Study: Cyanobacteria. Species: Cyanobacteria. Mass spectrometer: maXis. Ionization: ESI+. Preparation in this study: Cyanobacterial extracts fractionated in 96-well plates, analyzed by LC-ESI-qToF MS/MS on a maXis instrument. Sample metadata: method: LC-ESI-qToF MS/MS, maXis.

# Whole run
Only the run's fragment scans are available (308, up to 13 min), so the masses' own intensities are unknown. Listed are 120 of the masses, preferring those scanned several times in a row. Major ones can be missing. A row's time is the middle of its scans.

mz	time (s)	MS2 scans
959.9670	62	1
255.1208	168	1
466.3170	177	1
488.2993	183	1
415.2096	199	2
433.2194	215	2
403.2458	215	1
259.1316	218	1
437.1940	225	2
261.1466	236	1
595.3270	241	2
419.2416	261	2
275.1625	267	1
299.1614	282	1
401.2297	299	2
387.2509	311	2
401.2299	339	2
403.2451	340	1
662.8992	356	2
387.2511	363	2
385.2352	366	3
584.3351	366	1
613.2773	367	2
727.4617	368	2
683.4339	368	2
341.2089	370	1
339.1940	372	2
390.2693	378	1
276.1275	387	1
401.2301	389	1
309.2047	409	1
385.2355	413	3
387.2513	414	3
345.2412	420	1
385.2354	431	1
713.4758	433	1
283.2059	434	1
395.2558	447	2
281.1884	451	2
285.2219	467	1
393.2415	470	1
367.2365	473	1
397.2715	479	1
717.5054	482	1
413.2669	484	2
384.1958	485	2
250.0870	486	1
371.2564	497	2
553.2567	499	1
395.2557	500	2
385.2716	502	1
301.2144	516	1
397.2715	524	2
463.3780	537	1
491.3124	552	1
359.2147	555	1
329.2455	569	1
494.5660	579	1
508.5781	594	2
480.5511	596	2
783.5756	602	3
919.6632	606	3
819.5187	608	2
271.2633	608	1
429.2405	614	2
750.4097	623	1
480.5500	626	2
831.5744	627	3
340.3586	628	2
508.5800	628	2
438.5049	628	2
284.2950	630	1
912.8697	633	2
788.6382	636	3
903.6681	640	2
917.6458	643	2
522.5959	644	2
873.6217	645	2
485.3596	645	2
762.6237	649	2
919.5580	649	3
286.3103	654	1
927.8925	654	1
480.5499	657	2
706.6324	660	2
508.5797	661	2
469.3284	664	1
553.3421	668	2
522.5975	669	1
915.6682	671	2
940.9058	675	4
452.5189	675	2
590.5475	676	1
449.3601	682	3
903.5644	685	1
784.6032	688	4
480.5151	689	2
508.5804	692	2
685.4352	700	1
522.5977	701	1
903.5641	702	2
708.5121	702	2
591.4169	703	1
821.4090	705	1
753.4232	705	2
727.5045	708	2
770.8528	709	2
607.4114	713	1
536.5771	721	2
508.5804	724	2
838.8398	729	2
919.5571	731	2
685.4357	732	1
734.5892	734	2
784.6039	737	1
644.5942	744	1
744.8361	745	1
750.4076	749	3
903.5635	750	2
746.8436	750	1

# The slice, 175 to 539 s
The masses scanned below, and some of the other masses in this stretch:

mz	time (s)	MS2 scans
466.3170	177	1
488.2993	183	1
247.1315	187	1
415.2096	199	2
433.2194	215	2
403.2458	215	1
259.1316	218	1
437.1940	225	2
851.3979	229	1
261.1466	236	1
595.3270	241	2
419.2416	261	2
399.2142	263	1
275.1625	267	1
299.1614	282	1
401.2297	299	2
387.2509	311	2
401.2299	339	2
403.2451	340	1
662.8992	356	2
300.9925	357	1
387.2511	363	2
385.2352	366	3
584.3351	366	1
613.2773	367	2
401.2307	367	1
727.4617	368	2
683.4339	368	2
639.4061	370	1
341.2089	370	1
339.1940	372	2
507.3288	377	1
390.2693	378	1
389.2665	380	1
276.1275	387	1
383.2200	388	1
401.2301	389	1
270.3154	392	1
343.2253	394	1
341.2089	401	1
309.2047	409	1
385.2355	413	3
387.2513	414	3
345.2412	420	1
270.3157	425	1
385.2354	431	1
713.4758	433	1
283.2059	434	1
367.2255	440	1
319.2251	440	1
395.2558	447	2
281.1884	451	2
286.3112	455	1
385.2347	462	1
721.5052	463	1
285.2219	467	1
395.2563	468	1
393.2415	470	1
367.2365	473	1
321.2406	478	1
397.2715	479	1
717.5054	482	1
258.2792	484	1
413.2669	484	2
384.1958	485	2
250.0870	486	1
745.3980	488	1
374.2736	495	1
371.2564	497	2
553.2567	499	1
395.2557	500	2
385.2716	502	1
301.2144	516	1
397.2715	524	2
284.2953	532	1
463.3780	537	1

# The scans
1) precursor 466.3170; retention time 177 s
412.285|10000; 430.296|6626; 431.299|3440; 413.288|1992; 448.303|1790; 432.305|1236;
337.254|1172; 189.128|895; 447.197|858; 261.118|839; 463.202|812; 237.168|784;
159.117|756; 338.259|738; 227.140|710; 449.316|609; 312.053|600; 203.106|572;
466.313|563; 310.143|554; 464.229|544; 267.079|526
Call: [M+H]+ of C26H43NO6; best candidate, uncertain: glycocholic acid, CC(CCC(=O)NCC(=O)O)C1CCC2C3C(O)CC4CC(O)CCC4(C)C3CC(O)C12C. Estimated probability 0.65.
Annotated peaks: 159.117 C12H15+; 189.128 C13H17O+; 203.106 C13H15O2+; 227.140 C16H19O+; 237.168 C11H25O5+; 337.254 C24H33O+; 412.285 C26H38NO3+; 430.296 C26H40NO4+; 448.303 C26H42NO5+; 466.313 C26H44NO6+ precursor
Candidates for C26H43NO6 [M+H]+, with the chance of each: 65% glycocholic acid, CC(CCC(=O)NCC(=O)O)C1CCC2C3C(O)CC4CC(O)CCC4(C)C3CC(O)C12C; 4% CC(CCC(=O)NCC(=O)O)C1CCC2C3(O)CCC4CC(O)CCC4(C)C3CC(O)C12C; 31% other

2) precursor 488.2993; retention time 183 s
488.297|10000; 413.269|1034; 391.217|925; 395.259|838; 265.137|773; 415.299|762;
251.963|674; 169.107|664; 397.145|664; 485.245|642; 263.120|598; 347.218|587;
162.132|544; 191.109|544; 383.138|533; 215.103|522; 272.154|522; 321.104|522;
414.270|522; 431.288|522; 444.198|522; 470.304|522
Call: Best ion formula, uncertain: C26H43NNaO6+. This scan alone may not settle the call.

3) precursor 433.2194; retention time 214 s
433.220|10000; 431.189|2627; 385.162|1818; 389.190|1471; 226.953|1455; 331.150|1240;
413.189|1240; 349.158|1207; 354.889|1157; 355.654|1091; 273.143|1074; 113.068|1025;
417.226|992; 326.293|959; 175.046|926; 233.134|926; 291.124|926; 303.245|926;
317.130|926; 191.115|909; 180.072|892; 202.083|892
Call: Best ion formula, uncertain: C22H34NaO7+. This scan alone may not settle the call.

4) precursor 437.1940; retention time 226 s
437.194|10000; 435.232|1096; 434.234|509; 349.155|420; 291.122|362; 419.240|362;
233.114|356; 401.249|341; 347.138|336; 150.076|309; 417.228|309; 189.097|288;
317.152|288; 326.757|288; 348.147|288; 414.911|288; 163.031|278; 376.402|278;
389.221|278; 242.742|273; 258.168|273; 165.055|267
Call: Best ion formula, uncertain: C24H30NaO6+. This ion alone may not settle the call.

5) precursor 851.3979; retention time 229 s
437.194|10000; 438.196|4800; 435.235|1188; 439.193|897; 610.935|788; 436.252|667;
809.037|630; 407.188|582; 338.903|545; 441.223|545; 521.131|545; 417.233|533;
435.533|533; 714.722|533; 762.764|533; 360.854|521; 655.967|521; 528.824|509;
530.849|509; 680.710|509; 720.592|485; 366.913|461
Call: Best ion formula, uncertain: C48H60NaO12+. This scan alone may not settle the call. Estimated probability 0.72.
Annotated peaks: 417.233 C17H37O11+

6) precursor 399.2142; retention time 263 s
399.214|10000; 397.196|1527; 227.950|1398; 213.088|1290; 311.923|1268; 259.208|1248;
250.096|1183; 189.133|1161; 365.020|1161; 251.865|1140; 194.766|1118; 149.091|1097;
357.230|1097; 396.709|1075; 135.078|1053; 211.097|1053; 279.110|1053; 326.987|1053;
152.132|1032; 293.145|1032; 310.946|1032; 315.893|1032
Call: Best ion formula, uncertain: C22H32NaO5+. This scan alone may not settle the call. Some main peaks are unassigned, so the spectrum may be mixed.

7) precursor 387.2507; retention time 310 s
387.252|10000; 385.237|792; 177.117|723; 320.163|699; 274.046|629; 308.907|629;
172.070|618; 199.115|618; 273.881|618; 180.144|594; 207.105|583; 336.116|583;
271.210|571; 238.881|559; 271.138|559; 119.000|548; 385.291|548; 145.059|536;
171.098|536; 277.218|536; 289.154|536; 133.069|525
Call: The ion is C22H36NaO4+. This scan alone may not settle the call.

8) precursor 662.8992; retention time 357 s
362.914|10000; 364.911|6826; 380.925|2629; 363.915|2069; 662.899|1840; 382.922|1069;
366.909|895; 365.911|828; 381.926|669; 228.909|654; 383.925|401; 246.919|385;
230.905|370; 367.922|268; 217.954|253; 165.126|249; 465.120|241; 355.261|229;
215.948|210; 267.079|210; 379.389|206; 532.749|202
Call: Likely inorganic or metal-containing ion. Estimated probability 0.80.

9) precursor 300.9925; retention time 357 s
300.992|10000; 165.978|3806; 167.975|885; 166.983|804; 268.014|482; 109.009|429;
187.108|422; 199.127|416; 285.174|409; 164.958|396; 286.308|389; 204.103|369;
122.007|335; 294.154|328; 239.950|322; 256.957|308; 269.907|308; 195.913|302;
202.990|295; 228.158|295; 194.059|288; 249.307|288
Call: Ion C14H9N2S3+, likely [M+H]+ of C14H8N2S3; structure open. Estimated probability 0.79.
Annotated peaks: 109.009 C6H5S+; 122.007 C6H4NS+; 165.978 C7H4NS2+; 300.992 C14H9N2S3+ precursor

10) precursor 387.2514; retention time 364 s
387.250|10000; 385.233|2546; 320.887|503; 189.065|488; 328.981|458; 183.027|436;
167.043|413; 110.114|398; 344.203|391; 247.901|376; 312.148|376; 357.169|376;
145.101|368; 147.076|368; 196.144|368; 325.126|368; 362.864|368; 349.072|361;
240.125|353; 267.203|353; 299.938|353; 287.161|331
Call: Best ion formula, uncertain: C24H35O4+. This scan alone may not settle the call.

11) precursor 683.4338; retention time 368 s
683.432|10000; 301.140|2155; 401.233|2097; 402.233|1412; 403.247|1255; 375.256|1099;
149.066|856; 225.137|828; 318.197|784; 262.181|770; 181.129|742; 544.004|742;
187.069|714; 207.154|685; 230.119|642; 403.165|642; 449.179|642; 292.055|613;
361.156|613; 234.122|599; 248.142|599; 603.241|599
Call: Best ion formula, uncertain: C35H64NaO11+. This ion alone may not settle the call.

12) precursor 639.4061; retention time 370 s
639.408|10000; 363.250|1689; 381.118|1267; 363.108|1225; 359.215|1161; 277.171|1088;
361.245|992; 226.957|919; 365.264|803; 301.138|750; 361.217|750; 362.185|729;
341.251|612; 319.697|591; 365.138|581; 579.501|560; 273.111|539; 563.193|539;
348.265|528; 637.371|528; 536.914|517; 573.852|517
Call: Best ion formula, uncertain: C33H60NaO10+. This ion alone may not settle the call.

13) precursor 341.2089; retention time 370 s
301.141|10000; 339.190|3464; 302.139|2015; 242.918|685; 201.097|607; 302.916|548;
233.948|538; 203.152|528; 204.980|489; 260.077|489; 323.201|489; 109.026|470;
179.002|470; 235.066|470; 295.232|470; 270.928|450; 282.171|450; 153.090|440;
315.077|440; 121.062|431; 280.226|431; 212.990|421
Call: The ion is C20H30NaO3+. This ion alone may not settle the call. Some main peaks are unassigned, so the spectrum may be mixed.

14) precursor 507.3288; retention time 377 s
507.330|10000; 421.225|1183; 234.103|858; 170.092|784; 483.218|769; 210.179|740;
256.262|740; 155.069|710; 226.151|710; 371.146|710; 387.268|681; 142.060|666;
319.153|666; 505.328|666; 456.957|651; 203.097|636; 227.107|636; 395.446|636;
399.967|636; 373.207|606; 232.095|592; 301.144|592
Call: Best ion formula, uncertain: C29H47O7+. This scan alone may not settle the call.

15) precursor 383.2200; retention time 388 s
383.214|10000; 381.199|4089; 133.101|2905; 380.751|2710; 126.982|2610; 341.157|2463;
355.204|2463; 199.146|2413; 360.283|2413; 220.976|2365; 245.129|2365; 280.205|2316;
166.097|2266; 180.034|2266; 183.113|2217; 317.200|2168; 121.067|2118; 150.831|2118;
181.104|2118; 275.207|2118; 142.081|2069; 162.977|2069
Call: The ion is C22H32NaO4+. This scan alone may not settle the call. Some main peaks are unassigned, so the spectrum may be mixed.

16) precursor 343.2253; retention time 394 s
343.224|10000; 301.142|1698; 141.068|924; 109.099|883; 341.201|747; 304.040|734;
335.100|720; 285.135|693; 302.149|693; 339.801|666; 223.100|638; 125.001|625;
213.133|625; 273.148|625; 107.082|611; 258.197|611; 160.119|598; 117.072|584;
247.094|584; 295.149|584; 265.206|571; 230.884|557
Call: Best ion formula, uncertain: C20H32NaO3+. This ion alone may not settle the call.

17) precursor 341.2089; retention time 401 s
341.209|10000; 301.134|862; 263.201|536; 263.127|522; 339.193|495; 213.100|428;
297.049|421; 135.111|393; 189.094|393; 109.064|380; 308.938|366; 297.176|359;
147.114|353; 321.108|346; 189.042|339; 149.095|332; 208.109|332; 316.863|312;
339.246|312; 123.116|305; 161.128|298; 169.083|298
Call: The ion is C20H30NaO3+. This ion alone may not settle the call.

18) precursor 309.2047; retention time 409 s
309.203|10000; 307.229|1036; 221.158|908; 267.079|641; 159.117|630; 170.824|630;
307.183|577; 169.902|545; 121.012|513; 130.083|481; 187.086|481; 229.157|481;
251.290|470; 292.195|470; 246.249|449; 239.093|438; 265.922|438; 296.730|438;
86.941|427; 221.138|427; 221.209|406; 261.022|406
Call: The ion is C16H30NaO4+. This scan alone may not settle the call.

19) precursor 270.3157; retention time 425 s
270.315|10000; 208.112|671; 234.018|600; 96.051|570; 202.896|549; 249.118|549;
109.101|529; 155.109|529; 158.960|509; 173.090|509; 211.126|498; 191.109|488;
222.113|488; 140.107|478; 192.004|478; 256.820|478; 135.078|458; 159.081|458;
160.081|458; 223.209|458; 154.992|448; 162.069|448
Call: Best ion formula, uncertain: C18H40N+.

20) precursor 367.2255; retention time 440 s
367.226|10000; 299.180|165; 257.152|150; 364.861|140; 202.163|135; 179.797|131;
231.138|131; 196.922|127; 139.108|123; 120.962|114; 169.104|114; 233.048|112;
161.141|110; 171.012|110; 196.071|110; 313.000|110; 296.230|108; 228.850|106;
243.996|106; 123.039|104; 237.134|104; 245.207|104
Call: Best ion formula, uncertain: C22H32NaO3+. This ion alone may not settle the call.

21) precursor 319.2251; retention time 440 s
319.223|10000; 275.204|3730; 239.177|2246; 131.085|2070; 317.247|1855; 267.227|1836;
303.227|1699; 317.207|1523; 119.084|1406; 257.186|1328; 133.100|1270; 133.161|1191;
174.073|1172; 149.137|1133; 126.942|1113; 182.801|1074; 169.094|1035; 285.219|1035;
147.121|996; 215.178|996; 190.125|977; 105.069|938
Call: Best ion formula, uncertain: C20H31O3+. Some main peaks are unassigned, so the spectrum may be mixed.

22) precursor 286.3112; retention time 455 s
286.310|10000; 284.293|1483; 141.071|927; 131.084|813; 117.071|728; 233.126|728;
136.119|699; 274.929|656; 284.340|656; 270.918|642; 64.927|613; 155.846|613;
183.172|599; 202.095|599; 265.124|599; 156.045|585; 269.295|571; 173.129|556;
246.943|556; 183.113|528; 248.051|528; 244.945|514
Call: Best ion formula, uncertain: C18H40NO+. This scan alone may not settle the call.

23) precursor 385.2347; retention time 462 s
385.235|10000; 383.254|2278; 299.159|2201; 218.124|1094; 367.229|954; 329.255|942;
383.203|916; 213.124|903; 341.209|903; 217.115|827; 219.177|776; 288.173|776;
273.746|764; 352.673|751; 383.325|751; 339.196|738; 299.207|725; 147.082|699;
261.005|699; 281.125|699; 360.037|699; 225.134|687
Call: Best ion formula, uncertain: C22H34NaO4+. This scan alone may not settle the call.

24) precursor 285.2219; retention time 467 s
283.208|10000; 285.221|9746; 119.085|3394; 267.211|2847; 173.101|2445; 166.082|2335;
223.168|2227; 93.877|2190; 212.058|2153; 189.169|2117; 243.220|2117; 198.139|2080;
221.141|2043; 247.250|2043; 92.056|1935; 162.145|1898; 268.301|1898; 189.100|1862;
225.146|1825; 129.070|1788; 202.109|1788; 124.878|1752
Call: Best ion formula, uncertain: C20H29O+. Some main peaks are unassigned, so the spectrum may be mixed.

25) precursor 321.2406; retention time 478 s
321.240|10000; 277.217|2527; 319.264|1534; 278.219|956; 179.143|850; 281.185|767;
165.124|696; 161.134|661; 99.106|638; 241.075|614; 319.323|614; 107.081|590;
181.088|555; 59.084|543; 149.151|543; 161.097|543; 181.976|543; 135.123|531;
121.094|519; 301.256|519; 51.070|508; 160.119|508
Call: Best ion formula, uncertain: C20H33O3+. This scan alone may not settle the call.

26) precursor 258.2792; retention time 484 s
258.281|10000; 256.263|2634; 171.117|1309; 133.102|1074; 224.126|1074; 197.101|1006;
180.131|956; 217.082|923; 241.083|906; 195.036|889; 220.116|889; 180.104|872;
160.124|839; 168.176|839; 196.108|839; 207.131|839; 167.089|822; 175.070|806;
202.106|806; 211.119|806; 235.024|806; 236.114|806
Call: Best ion formula, uncertain: C16H36NO+. This scan alone may not settle the call.

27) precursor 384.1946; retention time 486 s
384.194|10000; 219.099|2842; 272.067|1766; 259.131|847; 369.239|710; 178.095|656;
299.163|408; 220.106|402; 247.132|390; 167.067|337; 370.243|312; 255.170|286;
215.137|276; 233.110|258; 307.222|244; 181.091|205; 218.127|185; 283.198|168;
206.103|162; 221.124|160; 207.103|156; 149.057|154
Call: Best ion formula, uncertain: C24H27NNaO2+. This scan alone may not settle the call.

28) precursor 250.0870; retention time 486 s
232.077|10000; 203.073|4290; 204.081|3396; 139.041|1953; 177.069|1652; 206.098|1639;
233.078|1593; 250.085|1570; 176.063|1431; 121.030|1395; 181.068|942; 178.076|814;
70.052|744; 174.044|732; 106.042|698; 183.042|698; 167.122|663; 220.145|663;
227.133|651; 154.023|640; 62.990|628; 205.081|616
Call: Ion C16H12NO2+, likely [M+H]+ of C16H11NO2; structure open. Estimated probability 0.74.
Annotated peaks: 121.030 C7H5O2+; 177.069 C14H9+; 183.042 C12H7O2+; 204.081 C15H10N+; 206.098 C15H12N+; 232.077 C16H10NO+; 250.085 C16H12NO2+ precursor
Candidates for C16H11NO2 [M+H]+, with the chance of each: 12% 2-Cyano-3,3-diphenylacrylic acid, N#CC(C(=O)O)=C(c1ccccc1)c1ccccc1; 88% other

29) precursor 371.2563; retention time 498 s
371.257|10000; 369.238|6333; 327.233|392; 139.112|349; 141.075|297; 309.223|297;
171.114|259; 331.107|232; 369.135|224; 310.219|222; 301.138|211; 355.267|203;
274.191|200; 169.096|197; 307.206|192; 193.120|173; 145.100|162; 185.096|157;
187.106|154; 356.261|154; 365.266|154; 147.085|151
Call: Best ion formula, uncertain: C22H36NaO3+. This ion alone may not settle the call.

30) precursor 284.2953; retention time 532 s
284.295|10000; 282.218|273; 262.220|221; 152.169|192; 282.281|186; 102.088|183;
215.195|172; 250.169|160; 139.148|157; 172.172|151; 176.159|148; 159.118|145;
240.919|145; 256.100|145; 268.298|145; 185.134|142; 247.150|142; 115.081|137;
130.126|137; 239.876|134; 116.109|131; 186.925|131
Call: Best ion formula, uncertain: C18H38NO+.

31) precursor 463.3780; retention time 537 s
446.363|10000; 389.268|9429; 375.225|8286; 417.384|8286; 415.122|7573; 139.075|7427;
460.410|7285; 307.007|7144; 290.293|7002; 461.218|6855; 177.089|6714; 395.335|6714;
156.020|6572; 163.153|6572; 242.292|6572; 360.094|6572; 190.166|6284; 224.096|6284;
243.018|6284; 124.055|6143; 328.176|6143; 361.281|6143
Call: Best ion formula, uncertain: C29H51O4+. This scan alone may not settle the call. Some main peaks are unassigned, so the spectrum may be mixed.

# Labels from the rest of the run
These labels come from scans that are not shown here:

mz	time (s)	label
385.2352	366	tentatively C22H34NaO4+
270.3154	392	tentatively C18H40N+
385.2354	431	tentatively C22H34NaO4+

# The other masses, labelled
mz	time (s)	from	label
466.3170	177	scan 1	tentatively glycocholic acid, C26H43NO6 [M+H]+
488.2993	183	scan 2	tentatively C26H43NNaO6+
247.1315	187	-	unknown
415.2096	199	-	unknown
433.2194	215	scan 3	tentatively C22H34NaO7+
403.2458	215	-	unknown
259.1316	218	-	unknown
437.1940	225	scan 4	tentatively C24H30NaO6+
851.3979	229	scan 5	tentatively C48H60NaO12+
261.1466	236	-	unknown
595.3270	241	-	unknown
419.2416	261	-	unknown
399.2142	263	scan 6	tentatively C22H32NaO5+ (the spectrum may be mixed)
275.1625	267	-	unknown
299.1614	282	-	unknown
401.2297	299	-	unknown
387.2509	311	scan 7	probably C22H36NaO4+
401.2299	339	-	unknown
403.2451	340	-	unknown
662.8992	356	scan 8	probably an inorganic or metal-containing ion
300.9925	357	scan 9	probably C14H8N2S3 [M+H]+
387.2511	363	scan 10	tentatively C24H35O4+
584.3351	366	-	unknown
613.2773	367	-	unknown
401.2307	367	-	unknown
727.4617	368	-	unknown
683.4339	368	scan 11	tentatively C35H64NaO11+
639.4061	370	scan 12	tentatively C33H60NaO10+
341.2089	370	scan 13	probably C20H30NaO3+ (the spectrum may be mixed)
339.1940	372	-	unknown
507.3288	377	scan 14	tentatively C29H47O7+
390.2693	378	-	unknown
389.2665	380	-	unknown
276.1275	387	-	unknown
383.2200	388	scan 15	probably C22H32NaO4+ (the spectrum may be mixed)
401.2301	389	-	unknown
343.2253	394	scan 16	tentatively C20H32NaO3+
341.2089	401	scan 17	probably C20H30NaO3+
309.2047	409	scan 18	probably C16H30NaO4+
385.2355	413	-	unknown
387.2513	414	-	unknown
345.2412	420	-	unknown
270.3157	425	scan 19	tentatively C18H40N+
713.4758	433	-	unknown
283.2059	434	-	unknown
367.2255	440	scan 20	tentatively C22H32NaO3+
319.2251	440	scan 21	tentatively C20H31O3+ (the spectrum may be mixed)
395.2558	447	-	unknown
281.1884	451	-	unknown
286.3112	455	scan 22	tentatively C18H40NO+
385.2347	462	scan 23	tentatively C22H34NaO4+
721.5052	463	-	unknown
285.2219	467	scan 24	tentatively C20H29O+ (the spectrum may be mixed)
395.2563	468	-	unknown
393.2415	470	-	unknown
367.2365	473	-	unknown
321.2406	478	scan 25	tentatively C20H33O3+
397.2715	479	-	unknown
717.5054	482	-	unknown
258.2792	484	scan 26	tentatively C16H36NO+
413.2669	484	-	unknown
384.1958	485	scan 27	tentatively C24H27NNaO2+
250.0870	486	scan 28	probably C16H11NO2 [M+H]+
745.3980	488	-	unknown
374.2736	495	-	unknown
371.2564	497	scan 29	tentatively C22H36NaO3+
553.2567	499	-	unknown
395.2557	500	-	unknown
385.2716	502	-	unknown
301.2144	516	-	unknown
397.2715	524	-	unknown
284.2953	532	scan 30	tentatively C18H38NO+
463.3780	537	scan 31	tentatively C29H51O4+ (the spectrum may be mixed)